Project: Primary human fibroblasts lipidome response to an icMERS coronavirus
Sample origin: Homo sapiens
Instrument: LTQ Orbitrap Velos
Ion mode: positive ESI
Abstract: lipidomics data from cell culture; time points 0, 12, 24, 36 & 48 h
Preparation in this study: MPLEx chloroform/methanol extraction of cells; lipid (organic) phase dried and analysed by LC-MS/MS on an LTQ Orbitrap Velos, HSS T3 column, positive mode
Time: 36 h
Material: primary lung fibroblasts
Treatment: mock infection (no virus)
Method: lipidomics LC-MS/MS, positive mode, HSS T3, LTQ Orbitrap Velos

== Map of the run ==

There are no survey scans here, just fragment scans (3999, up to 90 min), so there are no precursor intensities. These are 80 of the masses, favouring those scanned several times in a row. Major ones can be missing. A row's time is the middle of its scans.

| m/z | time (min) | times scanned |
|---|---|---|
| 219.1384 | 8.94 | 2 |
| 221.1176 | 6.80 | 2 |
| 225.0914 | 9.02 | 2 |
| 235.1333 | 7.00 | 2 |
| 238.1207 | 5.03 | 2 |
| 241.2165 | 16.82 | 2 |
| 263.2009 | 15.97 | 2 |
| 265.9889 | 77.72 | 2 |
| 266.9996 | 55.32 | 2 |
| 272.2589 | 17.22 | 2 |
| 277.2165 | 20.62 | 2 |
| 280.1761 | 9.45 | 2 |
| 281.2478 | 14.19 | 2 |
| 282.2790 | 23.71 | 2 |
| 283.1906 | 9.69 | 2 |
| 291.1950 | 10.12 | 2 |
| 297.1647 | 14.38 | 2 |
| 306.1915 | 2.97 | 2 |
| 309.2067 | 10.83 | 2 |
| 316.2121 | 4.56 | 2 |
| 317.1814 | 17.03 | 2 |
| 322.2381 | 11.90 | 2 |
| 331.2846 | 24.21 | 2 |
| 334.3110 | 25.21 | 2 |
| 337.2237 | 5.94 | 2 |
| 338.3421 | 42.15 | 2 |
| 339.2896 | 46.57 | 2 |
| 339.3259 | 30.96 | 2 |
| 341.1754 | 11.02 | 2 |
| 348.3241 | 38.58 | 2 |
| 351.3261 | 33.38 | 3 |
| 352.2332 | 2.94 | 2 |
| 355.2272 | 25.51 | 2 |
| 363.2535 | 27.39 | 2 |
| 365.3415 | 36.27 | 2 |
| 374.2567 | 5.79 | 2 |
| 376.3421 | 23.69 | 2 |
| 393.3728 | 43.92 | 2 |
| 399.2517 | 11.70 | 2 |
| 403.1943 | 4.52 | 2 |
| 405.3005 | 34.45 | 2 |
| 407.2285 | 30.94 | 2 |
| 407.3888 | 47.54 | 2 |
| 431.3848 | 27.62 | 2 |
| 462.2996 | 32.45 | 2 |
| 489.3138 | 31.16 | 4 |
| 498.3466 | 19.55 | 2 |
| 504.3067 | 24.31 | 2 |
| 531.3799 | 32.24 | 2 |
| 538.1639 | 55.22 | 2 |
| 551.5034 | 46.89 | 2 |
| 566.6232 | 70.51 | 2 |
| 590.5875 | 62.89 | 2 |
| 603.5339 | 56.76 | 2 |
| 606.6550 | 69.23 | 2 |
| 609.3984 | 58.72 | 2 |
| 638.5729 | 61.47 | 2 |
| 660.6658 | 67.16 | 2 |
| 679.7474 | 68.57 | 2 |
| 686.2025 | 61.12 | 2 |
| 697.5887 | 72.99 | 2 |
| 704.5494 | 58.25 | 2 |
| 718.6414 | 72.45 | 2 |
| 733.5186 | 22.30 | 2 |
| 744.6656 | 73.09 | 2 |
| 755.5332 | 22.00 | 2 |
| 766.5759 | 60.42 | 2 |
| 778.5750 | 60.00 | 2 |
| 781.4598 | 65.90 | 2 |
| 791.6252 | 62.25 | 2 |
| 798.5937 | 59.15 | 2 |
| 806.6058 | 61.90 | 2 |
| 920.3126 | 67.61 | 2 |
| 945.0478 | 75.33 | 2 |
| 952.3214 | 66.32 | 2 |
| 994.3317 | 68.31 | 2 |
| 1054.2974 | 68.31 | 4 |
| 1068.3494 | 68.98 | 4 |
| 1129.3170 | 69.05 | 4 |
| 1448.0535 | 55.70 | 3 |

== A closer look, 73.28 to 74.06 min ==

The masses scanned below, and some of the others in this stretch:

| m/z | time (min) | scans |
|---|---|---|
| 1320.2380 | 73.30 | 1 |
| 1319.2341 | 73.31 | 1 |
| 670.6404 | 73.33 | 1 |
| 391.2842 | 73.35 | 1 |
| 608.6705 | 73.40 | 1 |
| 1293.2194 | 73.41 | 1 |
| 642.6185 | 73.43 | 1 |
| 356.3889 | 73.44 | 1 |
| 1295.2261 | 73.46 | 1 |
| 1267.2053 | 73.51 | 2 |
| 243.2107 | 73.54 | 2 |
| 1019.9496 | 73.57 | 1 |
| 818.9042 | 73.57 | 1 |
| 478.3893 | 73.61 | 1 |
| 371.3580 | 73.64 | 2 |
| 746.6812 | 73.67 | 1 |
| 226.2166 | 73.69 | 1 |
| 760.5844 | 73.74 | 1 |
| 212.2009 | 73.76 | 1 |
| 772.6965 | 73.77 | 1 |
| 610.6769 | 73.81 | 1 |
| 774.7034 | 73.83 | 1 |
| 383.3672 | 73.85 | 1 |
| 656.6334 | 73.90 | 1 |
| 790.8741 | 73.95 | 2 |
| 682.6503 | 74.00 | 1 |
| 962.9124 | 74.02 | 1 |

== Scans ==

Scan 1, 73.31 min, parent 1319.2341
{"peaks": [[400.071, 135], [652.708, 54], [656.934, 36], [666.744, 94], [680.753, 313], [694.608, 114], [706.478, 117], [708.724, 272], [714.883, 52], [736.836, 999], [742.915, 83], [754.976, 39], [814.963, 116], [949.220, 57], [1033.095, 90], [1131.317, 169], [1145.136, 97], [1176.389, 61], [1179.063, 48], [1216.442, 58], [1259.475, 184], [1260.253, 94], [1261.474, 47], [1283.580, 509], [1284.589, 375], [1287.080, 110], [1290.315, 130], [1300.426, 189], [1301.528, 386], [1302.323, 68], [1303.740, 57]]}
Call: Ion formula probably C90H160NO4+. This ion alone may not settle the call. Some main peaks are unassigned, so the spectrum may be mixed.

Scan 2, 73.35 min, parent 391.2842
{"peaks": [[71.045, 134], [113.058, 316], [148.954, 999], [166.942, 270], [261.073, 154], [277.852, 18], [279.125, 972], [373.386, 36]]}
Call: Ion formula probably C24H39O4+. A better scan would help confirm this. Some main peaks are unassigned, so the spectrum may be mixed.

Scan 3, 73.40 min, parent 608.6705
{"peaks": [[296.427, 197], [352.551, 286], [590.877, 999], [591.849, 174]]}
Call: Ion formula probably C41H86NO+. A better scan would help confirm this.

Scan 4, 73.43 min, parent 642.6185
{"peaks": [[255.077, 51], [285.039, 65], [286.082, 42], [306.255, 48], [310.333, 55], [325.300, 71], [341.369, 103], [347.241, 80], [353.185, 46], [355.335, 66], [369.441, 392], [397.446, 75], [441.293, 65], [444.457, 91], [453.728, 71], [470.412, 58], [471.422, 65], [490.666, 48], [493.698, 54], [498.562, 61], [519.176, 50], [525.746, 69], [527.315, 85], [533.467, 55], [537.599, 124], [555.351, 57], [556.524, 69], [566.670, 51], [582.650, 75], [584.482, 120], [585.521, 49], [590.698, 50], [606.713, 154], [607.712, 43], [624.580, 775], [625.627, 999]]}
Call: Ion formula probably C43H80NO2+.

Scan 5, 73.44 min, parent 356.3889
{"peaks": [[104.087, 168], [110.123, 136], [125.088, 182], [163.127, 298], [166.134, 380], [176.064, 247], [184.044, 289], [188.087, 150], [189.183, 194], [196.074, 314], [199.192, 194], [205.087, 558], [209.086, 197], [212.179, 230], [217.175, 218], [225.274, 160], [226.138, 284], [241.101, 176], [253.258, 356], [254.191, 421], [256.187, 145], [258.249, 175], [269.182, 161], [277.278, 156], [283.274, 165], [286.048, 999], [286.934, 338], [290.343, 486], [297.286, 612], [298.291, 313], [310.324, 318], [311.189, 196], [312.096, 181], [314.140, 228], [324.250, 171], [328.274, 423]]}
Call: Ion formula probably C23H50NO+. A better scan would help confirm this.

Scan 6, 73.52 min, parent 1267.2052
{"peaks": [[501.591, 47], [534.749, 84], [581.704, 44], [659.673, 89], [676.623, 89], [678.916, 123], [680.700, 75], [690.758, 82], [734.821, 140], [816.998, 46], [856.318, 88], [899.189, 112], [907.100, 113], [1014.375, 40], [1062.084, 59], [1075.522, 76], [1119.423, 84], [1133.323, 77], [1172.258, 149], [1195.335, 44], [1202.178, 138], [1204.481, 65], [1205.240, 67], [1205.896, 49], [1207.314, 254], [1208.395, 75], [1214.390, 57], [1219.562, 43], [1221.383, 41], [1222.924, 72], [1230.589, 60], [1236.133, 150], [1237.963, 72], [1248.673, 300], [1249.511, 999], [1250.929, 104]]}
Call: Ion formula probably C86H156NO4+. This ion alone may not settle the call. Some main peaks are unassigned, so the spectrum may be mixed.

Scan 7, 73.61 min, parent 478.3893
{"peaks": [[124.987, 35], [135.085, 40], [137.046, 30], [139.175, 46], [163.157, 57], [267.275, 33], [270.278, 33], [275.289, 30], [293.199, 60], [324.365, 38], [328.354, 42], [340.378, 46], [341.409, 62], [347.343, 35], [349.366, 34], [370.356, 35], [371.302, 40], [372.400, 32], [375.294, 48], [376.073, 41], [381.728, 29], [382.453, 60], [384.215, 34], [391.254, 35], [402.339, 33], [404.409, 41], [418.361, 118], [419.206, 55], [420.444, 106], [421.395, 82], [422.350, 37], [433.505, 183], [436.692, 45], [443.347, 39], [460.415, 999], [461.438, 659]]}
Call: Ion formula probably C29H52NO4+. A better scan would help confirm this. Some main peaks are unassigned, so the spectrum may be mixed.

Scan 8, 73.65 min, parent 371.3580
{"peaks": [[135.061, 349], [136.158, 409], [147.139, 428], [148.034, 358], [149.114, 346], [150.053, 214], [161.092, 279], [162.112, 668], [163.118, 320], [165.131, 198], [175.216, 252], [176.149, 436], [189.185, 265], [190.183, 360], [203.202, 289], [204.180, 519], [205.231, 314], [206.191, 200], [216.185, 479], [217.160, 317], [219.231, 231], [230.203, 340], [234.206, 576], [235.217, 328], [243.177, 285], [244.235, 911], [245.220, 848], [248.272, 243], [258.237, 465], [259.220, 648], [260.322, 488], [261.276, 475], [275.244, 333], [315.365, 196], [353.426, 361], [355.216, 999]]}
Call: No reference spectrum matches. No confident formula. Small ions: 161.092 C6H13N2O3+.

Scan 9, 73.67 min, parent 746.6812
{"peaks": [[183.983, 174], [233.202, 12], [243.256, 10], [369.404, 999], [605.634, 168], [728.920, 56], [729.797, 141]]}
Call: Ion formula probably C51H88NO2+. A better scan would help confirm this. Some main peaks are unassigned, so the spectrum may be mixed.

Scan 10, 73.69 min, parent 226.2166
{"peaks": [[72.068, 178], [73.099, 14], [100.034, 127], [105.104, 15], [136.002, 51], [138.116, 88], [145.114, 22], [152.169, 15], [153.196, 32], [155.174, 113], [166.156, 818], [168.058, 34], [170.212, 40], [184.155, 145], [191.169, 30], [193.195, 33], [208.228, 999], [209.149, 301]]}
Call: Ion formula probably C14H28NO+. A better scan would help confirm this. Some main peaks are unassigned, so the spectrum may be mixed.

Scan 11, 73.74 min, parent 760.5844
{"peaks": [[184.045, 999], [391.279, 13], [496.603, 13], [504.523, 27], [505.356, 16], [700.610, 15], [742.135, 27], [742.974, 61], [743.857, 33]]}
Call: Ion formula probably C42H83NO8P+.

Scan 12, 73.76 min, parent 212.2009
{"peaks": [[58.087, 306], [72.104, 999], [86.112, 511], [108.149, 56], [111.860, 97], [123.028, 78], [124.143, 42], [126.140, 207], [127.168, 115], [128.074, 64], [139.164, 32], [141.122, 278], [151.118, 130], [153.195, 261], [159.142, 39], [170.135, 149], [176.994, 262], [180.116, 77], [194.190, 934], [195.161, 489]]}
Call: Ion formula probably C13H26NO+. Some main peaks are unassigned, so the spectrum may be mixed.

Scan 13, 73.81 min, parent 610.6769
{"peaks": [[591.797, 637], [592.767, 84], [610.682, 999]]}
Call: Reads as inorganic or metal-containing ion. A better scan would help confirm this.

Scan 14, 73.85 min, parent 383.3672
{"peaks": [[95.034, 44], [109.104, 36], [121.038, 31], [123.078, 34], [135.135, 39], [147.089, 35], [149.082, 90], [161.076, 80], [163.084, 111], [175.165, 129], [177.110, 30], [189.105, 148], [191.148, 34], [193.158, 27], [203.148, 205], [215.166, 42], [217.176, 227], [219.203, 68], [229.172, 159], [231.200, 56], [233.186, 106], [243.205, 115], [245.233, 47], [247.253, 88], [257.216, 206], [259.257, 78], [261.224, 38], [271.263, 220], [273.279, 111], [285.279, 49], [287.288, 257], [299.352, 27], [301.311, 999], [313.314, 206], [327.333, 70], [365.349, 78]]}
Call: Composition C28H47+; not identified further. A better scan would help confirm this. Some main peaks are unassigned, so the spectrum may be mixed.

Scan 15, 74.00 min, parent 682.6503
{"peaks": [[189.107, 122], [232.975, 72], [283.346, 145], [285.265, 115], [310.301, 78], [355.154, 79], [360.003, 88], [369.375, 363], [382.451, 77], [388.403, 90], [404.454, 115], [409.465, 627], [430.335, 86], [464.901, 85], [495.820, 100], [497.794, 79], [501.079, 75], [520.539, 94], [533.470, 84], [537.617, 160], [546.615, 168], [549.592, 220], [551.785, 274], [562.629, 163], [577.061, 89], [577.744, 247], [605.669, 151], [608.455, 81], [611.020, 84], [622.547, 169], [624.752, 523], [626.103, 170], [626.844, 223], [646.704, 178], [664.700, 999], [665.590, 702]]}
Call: Ion formula probably C46H84NO2+. A better scan would help confirm this.

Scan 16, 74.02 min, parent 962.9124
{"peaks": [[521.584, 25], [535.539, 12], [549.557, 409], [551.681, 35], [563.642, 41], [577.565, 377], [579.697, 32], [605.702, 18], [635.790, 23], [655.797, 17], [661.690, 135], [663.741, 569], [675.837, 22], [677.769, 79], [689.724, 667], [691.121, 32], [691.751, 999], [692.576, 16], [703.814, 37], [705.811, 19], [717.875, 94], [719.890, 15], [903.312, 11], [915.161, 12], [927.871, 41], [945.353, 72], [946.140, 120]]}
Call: Ion formula probably C61H120NO6+.

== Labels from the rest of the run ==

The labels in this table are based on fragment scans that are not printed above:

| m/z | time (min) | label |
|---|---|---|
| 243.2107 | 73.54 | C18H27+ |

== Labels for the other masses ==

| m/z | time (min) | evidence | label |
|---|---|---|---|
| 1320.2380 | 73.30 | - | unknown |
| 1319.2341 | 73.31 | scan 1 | tentatively C90H160NO4+ (the spectrum may be mixed) |
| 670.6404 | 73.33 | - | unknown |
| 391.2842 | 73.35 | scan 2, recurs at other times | tentatively C24H39O4+ (the spectrum may be mixed) (perhaps background, or a peak's tail) |
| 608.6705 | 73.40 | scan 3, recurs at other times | tentatively C41H86NO+ (perhaps background, or a peak's tail) |
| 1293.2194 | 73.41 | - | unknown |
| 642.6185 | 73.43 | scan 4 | tentatively C43H80NO2+ |
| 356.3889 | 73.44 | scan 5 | tentatively C23H50NO+ |
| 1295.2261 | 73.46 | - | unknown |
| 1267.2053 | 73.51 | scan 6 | tentatively C86H156NO4+ (the spectrum may be mixed) |
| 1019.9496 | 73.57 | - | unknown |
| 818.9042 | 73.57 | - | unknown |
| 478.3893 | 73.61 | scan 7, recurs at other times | tentatively C29H52NO4+ (the spectrum may be mixed) (perhaps background, or a peak's tail) |
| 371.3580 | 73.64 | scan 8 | unknown |
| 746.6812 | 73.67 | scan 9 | tentatively C51H88NO2+ (the spectrum may be mixed) |
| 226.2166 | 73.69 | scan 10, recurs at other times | tentatively C14H28NO+ (the spectrum may be mixed) (perhaps background, or a peak's tail) |
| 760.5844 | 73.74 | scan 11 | tentatively C42H83NO8P+ |
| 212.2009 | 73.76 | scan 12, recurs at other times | tentatively C13H26NO+ (the spectrum may be mixed) (perhaps background, or a peak's tail) |
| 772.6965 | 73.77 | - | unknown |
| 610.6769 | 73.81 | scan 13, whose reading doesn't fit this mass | unknown |
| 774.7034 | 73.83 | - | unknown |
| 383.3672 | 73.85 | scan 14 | probably C28H47+ (the spectrum may be mixed) |
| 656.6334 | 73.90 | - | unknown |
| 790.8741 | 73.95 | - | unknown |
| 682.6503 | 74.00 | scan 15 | tentatively C46H84NO2+ |
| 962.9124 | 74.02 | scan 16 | tentatively C61H120NO6+ |